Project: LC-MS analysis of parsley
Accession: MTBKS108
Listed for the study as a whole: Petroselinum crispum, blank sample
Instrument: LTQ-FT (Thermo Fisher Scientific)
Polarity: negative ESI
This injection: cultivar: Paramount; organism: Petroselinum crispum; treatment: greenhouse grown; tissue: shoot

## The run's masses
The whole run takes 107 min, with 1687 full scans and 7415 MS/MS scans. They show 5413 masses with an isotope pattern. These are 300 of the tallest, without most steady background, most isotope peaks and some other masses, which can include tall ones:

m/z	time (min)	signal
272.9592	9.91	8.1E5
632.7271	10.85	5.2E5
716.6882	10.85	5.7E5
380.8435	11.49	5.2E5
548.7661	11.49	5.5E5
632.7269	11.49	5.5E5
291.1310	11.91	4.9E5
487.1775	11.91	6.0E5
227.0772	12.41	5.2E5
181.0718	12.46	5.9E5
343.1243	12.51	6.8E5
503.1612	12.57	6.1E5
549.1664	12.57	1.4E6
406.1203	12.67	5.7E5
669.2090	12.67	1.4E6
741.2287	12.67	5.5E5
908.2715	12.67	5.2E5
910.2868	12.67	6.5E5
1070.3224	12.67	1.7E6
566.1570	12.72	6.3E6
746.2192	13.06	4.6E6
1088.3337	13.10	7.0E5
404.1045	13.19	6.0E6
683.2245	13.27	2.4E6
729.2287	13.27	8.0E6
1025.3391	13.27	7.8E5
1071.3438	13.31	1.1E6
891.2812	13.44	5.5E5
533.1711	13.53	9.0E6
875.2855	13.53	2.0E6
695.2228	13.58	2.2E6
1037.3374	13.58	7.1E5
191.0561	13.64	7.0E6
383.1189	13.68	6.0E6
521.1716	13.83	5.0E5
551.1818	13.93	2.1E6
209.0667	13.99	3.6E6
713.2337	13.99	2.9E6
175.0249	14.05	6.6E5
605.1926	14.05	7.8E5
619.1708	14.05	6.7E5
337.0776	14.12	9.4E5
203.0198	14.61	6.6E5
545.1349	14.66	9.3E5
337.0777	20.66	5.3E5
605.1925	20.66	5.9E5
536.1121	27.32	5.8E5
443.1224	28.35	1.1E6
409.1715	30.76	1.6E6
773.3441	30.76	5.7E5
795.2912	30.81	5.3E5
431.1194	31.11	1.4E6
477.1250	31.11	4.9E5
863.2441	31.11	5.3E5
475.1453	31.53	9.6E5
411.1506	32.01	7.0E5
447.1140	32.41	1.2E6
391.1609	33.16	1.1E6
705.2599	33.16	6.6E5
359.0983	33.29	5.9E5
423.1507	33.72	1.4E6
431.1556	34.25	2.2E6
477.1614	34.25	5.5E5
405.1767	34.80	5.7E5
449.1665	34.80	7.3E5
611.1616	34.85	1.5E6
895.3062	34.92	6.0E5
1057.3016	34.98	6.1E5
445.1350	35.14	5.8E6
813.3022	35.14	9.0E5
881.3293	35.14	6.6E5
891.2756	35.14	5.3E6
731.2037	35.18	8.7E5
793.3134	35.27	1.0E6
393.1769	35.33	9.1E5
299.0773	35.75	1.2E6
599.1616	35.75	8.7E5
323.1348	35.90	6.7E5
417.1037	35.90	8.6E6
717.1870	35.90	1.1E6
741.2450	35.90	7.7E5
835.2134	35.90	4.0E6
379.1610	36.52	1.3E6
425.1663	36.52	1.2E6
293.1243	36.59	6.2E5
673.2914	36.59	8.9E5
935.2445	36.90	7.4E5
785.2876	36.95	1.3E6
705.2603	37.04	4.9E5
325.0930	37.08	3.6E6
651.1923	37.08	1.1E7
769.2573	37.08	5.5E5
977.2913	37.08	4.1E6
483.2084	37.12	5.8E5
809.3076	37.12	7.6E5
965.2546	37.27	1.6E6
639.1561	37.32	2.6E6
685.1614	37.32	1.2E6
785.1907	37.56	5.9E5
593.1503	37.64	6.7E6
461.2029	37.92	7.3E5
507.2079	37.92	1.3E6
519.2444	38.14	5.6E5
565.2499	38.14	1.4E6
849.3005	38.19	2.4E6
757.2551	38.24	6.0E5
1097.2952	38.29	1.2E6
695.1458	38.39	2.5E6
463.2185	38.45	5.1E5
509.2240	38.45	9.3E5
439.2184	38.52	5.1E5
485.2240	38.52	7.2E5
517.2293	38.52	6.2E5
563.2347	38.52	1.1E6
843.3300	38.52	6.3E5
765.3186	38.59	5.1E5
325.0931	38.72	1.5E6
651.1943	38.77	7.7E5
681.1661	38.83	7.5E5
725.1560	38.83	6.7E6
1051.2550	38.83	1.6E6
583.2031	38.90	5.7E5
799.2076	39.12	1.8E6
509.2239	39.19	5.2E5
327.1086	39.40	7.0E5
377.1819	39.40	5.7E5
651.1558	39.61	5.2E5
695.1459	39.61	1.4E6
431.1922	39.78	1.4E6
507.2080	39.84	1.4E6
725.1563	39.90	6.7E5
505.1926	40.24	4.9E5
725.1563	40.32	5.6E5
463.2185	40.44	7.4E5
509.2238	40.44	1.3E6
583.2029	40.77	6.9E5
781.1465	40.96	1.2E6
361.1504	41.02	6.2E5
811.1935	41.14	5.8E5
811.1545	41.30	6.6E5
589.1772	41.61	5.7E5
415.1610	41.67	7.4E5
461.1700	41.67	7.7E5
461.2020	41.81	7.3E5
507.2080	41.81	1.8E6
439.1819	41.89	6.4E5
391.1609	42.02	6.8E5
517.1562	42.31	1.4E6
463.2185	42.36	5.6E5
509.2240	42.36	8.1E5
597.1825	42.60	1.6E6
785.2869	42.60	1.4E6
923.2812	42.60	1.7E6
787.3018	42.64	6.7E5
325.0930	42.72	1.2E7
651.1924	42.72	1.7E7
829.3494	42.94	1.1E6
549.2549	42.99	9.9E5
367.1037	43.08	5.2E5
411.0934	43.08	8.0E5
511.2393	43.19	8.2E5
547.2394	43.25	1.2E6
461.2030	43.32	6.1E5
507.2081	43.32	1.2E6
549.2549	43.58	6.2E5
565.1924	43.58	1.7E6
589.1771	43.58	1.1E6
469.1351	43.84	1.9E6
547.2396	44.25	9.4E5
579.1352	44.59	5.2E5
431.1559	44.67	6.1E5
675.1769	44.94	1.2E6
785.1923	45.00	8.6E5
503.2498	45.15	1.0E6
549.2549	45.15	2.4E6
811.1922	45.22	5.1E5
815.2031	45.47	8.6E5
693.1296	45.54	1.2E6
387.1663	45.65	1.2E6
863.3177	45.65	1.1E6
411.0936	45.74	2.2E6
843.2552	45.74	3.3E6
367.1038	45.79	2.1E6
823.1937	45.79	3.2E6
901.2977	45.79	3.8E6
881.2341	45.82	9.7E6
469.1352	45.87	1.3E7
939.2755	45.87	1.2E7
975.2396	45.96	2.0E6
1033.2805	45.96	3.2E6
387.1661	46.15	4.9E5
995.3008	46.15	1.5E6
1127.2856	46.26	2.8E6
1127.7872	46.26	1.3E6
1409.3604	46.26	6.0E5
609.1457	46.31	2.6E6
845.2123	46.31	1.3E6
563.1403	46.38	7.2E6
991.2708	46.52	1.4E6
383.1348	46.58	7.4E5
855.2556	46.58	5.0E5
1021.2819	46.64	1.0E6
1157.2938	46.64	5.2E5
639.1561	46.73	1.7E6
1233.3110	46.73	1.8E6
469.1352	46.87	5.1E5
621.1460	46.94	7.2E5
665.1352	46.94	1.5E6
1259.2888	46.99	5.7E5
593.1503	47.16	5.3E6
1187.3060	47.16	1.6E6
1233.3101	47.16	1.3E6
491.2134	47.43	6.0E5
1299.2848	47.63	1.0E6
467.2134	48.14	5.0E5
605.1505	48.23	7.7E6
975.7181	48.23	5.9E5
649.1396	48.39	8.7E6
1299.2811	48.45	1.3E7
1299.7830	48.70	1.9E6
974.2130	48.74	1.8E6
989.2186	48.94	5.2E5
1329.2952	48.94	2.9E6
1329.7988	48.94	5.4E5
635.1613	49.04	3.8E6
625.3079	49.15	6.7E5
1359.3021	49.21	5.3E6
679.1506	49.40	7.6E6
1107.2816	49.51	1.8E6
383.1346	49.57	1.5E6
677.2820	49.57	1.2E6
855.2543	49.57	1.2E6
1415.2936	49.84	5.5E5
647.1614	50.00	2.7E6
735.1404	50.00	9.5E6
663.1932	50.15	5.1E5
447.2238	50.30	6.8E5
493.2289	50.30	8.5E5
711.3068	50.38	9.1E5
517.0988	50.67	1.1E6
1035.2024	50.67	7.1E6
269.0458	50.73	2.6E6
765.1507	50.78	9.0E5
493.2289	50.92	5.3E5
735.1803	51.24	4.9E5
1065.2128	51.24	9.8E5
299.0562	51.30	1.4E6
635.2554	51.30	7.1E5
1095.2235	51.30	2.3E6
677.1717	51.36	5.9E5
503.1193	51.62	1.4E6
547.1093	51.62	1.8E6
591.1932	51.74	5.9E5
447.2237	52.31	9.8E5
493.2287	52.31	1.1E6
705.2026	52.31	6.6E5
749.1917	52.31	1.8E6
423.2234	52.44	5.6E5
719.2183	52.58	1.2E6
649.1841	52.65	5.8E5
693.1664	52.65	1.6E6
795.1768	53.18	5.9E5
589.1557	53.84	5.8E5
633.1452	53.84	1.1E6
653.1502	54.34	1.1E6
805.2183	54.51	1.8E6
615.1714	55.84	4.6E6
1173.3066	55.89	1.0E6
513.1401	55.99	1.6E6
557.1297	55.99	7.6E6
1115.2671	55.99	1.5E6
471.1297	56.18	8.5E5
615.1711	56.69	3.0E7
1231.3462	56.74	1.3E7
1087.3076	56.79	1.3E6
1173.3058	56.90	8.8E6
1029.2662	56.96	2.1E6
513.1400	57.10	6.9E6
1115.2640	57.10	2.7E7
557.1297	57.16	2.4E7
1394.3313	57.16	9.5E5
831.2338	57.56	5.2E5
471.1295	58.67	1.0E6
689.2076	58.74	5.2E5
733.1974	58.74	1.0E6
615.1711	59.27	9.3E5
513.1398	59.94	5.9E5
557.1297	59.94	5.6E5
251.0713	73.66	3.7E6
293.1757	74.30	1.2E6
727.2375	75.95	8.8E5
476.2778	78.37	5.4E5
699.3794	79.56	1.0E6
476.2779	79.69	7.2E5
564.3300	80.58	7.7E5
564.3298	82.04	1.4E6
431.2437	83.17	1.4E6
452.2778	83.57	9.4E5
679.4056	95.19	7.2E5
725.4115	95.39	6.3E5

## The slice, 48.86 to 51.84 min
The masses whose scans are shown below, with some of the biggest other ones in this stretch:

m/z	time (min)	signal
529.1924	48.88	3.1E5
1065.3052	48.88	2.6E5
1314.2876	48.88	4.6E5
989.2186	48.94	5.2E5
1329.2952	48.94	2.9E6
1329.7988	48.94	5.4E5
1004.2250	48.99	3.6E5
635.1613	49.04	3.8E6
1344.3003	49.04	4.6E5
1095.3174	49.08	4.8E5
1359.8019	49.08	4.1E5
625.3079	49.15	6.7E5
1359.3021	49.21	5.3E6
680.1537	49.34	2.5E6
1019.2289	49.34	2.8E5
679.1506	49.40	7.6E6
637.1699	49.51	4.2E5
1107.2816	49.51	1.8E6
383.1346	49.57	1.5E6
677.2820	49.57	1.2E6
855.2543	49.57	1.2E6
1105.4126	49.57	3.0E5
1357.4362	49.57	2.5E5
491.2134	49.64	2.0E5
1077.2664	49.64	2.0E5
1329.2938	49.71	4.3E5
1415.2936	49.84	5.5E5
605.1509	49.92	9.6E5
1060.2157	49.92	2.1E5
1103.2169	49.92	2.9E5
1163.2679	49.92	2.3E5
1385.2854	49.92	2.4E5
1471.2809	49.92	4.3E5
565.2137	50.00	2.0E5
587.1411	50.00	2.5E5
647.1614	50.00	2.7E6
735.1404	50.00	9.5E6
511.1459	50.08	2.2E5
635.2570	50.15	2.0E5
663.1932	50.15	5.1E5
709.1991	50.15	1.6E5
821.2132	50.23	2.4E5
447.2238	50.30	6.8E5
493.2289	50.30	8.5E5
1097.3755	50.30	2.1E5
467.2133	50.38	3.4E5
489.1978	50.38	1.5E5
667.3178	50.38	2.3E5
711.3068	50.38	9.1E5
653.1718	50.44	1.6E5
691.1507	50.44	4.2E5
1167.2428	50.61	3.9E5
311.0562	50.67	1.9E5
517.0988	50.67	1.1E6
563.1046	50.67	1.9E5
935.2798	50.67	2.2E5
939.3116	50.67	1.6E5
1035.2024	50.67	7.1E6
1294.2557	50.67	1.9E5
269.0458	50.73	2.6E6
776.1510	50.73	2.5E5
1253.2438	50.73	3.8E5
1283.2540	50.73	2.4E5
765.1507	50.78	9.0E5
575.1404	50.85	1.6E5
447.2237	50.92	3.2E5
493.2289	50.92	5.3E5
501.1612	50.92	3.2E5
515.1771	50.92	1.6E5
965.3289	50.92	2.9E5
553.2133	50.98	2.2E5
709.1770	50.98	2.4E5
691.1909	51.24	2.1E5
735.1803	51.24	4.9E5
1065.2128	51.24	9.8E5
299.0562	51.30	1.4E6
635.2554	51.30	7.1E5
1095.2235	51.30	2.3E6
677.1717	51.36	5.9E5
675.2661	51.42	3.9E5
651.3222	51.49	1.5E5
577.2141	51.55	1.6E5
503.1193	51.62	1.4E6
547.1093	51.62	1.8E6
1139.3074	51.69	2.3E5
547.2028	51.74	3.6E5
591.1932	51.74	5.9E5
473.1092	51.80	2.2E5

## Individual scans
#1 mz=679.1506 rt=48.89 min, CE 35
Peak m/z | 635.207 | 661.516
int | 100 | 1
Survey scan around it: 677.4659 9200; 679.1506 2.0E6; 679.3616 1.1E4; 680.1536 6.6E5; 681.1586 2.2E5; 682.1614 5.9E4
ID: Ion formula C30H31O18-; adduct and structure open. This scan alone may not settle the call. Much of the strong signal is not assigned to this ion.

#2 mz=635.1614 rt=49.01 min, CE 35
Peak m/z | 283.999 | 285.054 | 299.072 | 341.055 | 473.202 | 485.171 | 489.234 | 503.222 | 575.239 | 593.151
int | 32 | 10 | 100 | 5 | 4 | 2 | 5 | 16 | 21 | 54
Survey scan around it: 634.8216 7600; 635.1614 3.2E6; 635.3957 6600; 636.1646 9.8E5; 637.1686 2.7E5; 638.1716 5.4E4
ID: Best ion formula, uncertain: C29H31O16-.
Peaks: 593.151 C27H29O15- (loss of C2H2O) | 299.072 C20H11O3-

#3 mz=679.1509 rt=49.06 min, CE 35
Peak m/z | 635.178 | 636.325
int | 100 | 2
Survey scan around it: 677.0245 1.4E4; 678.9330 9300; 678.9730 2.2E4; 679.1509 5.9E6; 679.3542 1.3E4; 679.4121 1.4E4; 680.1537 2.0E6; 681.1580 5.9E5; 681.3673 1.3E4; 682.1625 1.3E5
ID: Ion formula C30H31O18-; adduct and structure open. This scan alone may not settle the call. Much of the strong signal is not assigned to this ion.

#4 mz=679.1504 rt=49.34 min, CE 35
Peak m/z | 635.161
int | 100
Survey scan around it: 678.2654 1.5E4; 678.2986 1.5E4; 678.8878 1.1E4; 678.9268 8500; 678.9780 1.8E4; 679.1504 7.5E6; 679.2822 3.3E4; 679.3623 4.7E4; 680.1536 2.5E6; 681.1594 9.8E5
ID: Best ion formula, uncertain: C30H31O18-. This scan alone may not settle the call.
Peaks: 635.161 C29H31O16- (loss of CO2)

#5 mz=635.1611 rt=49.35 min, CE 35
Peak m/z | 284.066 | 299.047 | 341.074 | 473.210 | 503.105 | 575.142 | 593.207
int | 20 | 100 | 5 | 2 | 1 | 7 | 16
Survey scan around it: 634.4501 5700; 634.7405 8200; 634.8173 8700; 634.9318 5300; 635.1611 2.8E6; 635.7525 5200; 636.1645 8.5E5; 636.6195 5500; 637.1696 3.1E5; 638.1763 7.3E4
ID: Best ion formula, uncertain: C29H31O16-. This scan alone may not settle the call. Much of the strong signal is not assigned to this ion.

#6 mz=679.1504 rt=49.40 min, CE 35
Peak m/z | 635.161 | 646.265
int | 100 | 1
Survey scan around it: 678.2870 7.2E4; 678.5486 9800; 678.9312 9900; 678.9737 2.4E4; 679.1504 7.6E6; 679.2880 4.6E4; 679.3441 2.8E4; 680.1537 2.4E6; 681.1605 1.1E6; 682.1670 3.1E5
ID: Best ion formula, uncertain: C30H31O18-.
Peaks: 635.161 C29H31O16- (loss of CO2)

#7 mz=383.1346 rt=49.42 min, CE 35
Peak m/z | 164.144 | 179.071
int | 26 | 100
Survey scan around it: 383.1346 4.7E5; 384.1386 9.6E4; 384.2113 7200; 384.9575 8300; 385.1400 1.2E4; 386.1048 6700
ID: Best ion formula, uncertain: C18H23O9-.
Peaks: 179.071 C10H11O3-

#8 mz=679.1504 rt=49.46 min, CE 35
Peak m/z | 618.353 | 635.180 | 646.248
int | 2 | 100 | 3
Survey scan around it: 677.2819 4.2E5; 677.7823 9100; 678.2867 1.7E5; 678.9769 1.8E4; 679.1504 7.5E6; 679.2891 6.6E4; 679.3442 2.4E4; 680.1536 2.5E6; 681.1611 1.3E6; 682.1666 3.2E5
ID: Best ion formula, uncertain: C30H31O18-. This scan alone may not settle the call. Much of the strong signal is not assigned to this ion.

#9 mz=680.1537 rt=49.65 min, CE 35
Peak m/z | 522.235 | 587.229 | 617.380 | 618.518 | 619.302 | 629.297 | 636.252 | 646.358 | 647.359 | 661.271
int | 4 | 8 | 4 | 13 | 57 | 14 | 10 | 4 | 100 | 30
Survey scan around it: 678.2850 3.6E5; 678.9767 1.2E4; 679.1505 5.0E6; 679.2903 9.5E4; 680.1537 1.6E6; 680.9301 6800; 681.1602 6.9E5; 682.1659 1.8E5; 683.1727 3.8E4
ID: Best ion formula, uncertain: C30H31O18-. The selected precursor is its M+1 isotope peak.

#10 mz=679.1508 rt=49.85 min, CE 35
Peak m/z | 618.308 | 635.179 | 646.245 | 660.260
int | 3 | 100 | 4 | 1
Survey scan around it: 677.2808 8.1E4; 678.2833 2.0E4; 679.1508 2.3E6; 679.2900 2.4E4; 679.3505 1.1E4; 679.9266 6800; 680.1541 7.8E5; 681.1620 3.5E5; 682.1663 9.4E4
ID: Best ion formula, uncertain: C30H31O18-. This scan alone may not settle the call. Much of the strong signal is not assigned to this ion.

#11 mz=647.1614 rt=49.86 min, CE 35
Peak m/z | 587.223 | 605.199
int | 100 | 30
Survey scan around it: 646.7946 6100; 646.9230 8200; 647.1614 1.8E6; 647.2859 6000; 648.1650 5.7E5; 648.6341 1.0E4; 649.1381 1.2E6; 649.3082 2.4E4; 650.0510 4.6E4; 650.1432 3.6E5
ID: Ion formula C30H31O16-; adduct and structure open. This scan alone may not settle the call. Much of the strong signal is not assigned to this ion.

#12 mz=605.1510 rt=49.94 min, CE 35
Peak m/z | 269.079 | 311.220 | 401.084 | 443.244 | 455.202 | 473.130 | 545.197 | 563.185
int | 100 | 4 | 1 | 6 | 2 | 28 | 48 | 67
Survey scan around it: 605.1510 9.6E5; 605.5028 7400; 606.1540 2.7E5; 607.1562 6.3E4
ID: Best ion formula, uncertain: C28H29O15-. This scan alone may not settle the call. Much of the strong signal is not assigned to this ion.

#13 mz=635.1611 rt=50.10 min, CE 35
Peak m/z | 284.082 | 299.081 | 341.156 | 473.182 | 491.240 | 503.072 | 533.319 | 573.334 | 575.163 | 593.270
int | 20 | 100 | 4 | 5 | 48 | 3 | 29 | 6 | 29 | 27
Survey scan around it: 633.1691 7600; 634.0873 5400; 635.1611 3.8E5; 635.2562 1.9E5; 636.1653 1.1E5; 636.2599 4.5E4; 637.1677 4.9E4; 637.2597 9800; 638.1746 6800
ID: Best ion formula, uncertain: C29H31O16-. This scan alone may not settle the call. Much of the strong signal is not assigned to this ion.

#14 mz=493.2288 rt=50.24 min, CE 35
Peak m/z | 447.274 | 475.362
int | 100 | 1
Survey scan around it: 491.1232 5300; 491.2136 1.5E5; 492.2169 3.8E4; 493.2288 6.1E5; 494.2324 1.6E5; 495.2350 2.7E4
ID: Best ion formula, uncertain: C22H37O12-. This scan alone may not settle the call. Much of the strong signal is not assigned to this ion.

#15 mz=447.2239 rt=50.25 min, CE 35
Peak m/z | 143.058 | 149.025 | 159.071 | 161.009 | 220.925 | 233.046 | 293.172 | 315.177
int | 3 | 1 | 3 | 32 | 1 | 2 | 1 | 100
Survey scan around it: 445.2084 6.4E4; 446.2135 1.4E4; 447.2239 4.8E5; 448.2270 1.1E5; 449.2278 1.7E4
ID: Best ion formula, uncertain: C21H35O10-. Much of the strong signal is not assigned to this ion.

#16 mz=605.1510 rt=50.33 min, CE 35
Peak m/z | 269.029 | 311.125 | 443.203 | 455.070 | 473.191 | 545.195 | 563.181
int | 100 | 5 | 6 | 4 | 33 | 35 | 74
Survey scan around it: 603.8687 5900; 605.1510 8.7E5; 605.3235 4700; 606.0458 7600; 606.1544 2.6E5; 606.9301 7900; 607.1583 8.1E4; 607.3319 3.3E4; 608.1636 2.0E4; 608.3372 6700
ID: Best ion formula, uncertain: C28H29O15-. This scan alone may not settle the call. Much of the strong signal is not assigned to this ion.

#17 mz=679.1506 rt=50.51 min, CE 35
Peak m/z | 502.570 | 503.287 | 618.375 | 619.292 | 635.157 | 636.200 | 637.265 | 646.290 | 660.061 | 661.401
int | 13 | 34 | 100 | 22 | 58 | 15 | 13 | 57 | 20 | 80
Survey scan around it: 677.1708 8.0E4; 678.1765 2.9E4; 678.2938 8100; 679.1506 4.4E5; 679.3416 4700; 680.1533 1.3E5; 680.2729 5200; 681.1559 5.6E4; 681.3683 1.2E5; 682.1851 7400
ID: Best ion formula, uncertain: C30H31O18-. Much of the strong signal is not assigned to this ion.

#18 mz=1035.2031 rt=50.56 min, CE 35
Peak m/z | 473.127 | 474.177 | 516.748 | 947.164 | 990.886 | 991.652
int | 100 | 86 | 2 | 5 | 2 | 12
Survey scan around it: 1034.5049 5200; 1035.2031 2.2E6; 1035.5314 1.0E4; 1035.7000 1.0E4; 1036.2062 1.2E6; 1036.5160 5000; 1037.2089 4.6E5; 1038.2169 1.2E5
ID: Best ion formula, uncertain: C48H43O26-. This scan alone may not settle the call.

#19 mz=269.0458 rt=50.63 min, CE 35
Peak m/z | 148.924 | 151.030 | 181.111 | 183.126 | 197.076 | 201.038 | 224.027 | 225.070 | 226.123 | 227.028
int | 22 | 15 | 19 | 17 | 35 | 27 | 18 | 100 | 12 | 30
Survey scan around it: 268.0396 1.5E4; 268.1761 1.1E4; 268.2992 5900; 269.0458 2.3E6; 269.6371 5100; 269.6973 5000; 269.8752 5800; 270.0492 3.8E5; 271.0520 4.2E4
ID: Best ion formula, uncertain: C15H9O5-. This scan alone may not settle the call.

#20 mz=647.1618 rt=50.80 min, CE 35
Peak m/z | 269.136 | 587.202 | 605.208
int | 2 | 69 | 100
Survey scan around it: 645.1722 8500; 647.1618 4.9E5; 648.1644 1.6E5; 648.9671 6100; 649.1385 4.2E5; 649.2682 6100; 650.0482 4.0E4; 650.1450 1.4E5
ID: Best ion formula, uncertain: C30H31O16-. This scan alone may not settle the call. Much of the strong signal is not assigned to this ion.

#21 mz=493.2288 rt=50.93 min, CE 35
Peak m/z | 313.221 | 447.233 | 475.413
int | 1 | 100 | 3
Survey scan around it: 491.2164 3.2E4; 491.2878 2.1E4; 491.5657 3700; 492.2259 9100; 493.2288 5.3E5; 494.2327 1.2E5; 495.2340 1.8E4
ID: Best ion formula, uncertain: C22H37O12-. This ion alone may not settle the call. Much of the strong signal is not assigned to this ion.

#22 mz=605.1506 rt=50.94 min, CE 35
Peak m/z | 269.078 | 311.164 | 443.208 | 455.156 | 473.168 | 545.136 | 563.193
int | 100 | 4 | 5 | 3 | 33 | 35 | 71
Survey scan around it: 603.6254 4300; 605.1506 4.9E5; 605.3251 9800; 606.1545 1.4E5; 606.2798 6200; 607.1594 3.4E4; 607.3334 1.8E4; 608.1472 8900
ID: Best ion formula, uncertain: C28H29O15-. This scan alone may not settle the call. Much of the strong signal is not assigned to this ion.

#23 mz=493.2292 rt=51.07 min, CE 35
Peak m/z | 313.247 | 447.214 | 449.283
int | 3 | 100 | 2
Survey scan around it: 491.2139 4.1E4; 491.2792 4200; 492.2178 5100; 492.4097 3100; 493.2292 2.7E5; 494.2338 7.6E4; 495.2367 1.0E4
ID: Best ion formula, uncertain: C22H37O12-. This ion alone may not settle the call. Much of the strong signal is not assigned to this ion.

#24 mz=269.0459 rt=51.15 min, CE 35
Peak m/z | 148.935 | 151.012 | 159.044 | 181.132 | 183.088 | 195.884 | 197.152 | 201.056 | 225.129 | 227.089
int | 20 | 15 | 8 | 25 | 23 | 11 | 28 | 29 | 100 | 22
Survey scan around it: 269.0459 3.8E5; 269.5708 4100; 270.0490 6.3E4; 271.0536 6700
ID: Best ion formula, uncertain: C15H9O5-.

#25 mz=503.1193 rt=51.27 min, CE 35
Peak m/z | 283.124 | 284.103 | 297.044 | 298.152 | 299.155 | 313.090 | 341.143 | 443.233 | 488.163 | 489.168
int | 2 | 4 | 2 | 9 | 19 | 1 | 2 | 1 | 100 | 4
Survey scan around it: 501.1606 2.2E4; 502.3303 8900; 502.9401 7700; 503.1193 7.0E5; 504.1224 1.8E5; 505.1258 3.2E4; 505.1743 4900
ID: Best ion formula, uncertain: C24H23O12-. This scan alone may not settle the call. Much of the strong signal is not assigned to this ion.

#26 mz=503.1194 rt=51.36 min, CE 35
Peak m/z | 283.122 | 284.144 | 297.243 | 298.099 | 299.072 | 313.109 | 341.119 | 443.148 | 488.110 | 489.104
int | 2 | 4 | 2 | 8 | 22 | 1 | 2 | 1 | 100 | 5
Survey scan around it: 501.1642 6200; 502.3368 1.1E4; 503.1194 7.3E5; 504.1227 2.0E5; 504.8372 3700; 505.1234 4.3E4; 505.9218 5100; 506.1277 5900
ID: Candidate ion formulas, none certain: C16H29N2O12P2- 0.26.

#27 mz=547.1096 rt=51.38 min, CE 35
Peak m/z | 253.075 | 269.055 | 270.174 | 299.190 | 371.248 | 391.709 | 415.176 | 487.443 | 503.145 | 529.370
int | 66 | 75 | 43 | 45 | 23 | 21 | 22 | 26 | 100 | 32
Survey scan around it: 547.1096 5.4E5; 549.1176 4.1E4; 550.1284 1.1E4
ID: Best ion formula, uncertain: C25H23O14-. This scan alone may not settle the call. Much of the strong signal is not assigned to this ion.

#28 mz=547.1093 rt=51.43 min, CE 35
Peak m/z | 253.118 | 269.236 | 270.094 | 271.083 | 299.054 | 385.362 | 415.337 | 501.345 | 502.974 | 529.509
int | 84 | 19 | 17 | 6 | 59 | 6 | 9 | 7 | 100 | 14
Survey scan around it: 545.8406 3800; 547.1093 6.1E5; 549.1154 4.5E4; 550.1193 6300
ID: Best ion formula, uncertain: C25H23O14-. Much of the strong signal is not assigned to this ion.

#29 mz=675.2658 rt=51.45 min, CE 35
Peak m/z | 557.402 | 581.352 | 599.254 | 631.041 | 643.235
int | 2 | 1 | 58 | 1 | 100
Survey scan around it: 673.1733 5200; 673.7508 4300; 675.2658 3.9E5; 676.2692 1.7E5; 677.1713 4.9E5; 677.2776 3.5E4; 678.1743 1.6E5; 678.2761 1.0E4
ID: Candidate ion formulas, none certain: C27H48O17P- 0.09.

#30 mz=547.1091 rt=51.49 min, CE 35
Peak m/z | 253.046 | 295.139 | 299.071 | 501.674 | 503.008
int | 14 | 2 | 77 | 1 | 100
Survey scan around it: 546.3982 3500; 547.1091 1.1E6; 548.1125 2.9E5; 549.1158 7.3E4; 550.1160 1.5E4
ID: Best ion formula, uncertain: C25H23O14-. This scan alone may not settle the call. Much of the strong signal is not assigned to this ion.

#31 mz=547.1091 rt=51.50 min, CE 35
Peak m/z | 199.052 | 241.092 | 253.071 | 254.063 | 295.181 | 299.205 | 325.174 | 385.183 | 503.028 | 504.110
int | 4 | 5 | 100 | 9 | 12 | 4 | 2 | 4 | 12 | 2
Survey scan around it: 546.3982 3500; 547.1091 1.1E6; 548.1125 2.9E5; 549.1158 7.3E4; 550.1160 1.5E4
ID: Best ion formula, uncertain: C25H23O14-. This scan alone may not settle the call.
Peaks: 253.071 C12H13O6-

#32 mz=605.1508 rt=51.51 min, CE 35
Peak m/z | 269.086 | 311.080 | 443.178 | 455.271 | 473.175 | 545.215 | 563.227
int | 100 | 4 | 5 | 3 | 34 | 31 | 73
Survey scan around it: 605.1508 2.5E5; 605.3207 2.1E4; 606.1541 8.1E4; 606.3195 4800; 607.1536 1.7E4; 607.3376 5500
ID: Best ion formula, uncertain: C28H29O15-. This scan alone may not settle the call. Much of the strong signal is not assigned to this ion.

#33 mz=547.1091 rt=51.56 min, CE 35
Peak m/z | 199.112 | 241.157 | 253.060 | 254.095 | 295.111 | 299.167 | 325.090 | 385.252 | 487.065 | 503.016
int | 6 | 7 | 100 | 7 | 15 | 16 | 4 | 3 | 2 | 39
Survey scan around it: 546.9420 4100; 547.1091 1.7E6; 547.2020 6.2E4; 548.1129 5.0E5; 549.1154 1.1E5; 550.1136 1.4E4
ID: Best ion formula, uncertain: C25H23O14-. This scan alone may not settle the call. Much of the strong signal is not assigned to this ion.

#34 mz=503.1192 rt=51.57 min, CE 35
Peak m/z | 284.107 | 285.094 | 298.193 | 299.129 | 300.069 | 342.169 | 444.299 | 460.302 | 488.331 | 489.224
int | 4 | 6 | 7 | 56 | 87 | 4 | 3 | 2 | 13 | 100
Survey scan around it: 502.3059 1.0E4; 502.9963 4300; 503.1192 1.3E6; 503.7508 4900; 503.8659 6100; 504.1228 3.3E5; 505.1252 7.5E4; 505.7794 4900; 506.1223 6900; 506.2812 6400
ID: Best ion formula, uncertain: C24H23O12-. This scan alone may not settle the call.

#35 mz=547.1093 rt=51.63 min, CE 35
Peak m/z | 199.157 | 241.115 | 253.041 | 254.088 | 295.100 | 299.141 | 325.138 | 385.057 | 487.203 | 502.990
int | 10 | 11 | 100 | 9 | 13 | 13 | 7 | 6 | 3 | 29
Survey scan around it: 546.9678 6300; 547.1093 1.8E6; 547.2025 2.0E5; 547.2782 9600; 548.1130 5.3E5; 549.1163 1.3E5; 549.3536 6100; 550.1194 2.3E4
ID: Best ion formula, uncertain: C25H23O14-. This scan alone may not settle the call. Much of the strong signal is not assigned to this ion.

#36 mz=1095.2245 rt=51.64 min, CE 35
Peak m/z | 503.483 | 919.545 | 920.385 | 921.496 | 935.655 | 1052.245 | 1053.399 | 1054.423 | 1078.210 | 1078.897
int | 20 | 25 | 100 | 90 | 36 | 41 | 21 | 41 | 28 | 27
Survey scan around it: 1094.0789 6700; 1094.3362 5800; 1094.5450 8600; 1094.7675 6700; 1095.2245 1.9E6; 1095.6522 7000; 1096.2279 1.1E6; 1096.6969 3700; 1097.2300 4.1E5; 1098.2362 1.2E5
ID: Best ion formula, uncertain: C50H47O28-. Much of the strong signal is not assigned to this ion.

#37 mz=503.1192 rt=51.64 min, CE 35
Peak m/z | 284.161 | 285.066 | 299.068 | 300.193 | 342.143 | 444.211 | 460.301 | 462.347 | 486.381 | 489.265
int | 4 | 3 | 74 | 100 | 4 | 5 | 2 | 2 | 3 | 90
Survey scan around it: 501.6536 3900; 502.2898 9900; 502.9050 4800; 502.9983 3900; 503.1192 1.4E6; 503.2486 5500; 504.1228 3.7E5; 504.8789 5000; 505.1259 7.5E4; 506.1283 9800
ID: Best ion formula, uncertain: C24H23O12-. This scan alone may not settle the call. Much of the strong signal is not assigned to this ion.

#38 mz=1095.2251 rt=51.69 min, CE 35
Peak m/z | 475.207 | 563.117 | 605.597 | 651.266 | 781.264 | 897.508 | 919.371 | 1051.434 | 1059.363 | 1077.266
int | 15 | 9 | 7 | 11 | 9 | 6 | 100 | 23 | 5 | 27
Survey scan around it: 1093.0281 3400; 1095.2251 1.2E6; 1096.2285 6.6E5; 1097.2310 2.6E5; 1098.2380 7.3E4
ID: Best ion formula, uncertain: C50H47O28-. Much of the strong signal is not assigned to this ion.

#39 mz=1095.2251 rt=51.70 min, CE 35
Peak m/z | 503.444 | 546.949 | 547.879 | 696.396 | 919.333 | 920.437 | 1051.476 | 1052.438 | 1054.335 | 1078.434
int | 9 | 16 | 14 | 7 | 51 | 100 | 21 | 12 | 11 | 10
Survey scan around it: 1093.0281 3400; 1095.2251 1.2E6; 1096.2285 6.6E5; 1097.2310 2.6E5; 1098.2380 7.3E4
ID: Best ion formula, uncertain: C50H47O28-. Much of the strong signal is not assigned to this ion.

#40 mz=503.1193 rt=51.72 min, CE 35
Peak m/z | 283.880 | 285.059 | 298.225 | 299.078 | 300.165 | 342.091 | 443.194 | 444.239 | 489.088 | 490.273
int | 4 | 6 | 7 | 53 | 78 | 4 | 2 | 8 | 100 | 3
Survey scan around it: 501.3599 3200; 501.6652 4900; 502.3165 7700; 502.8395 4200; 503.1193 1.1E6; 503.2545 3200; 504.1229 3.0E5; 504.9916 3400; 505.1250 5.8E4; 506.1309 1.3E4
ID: Best ion formula, uncertain: C24H23O12-. This scan alone may not settle the call. Much of the strong signal is not assigned to this ion.

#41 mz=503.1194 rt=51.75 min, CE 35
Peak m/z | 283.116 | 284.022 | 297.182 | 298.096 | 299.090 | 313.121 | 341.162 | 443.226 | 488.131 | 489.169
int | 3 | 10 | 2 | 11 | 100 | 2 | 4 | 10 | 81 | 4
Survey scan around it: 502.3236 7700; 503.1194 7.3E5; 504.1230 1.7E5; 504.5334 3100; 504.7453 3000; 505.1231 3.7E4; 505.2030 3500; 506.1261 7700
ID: Best ion formula, uncertain: C24H23O12-. This scan alone may not settle the call.

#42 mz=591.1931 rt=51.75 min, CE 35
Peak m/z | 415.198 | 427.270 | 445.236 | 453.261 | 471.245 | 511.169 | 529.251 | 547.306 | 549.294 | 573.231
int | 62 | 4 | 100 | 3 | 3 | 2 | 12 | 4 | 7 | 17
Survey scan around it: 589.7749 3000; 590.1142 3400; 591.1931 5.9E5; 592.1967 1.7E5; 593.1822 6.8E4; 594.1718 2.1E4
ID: Best ion formula, uncertain: C25H35O16-. Much of the strong signal is not assigned to this ion.

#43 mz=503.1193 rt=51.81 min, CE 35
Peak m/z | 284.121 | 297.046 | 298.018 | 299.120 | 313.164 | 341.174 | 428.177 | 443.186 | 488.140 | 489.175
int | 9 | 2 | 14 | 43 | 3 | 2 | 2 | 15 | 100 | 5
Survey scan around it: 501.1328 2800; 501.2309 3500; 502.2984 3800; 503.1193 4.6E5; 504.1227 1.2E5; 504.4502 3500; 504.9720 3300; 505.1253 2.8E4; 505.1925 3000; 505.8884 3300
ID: Best ion formula, uncertain: C24H23O12-. May be an in-source fragment. Much of the strong signal is not assigned to this ion.

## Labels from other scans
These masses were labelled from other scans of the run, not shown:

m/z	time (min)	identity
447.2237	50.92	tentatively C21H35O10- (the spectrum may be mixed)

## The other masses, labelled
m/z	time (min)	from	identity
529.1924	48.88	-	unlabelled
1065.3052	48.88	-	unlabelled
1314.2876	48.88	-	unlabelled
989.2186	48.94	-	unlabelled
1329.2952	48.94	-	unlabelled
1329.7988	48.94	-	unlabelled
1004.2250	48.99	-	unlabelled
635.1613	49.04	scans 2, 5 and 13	tentatively C29H31O16-
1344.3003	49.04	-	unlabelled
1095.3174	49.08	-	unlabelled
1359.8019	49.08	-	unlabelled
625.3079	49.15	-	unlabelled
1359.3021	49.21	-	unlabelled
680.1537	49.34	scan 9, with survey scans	probably an isotope peak of 679.1506
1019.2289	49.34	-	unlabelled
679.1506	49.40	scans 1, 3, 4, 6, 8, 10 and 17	probably C30H31O18- (the spectrum may be mixed)
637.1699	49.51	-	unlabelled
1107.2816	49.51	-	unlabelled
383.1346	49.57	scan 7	tentatively C18H23O9-
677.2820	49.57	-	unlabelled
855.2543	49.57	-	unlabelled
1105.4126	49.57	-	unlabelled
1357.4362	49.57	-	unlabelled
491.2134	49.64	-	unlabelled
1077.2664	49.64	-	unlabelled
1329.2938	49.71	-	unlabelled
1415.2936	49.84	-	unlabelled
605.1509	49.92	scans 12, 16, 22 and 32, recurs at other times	tentatively C28H29O15- (the spectrum may be mixed) (perhaps background, or a peak's tail)
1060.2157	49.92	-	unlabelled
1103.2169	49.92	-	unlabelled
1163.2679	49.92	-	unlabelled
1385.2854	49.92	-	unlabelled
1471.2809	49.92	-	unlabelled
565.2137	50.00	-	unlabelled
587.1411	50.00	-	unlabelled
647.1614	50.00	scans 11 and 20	probably C30H31O16- (the spectrum may be mixed)
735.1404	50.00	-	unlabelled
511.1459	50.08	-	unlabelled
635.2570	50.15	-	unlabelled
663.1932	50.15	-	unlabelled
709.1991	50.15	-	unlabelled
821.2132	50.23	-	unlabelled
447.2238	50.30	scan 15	tentatively C21H35O10- (the spectrum may be mixed)
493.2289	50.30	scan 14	tentatively C22H37O12- (the spectrum may be mixed)
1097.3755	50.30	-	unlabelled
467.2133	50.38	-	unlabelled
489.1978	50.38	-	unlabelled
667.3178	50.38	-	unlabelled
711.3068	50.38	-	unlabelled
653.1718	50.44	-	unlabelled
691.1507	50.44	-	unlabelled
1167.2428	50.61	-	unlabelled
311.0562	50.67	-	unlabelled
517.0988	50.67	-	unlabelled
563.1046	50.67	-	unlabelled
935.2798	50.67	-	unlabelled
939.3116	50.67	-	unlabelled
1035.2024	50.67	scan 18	tentatively C48H43O26-
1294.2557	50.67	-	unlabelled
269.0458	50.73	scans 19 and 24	tentatively C15H9O5-
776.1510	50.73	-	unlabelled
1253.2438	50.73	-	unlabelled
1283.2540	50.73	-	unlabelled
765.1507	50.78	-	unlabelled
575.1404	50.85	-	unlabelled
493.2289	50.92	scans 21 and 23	tentatively C22H37O12- (the spectrum may be mixed)
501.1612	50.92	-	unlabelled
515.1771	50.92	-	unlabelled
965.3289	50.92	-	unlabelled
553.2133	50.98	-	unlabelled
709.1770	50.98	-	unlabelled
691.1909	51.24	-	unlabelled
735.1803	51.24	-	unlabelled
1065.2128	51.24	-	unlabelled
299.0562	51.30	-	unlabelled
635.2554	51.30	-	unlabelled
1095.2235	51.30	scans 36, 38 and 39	tentatively C50H47O28- (the spectrum may be mixed)
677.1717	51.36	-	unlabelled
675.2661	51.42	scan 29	unlabelled
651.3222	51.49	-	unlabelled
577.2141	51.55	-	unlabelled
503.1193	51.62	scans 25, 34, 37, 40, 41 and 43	tentatively C24H23O12- (the spectrum may be mixed)
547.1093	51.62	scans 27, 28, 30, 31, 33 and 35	tentatively C25H23O14- (the spectrum may be mixed)
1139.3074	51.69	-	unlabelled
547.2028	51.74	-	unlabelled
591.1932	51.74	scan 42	tentatively C25H35O16- (the spectrum may be mixed)
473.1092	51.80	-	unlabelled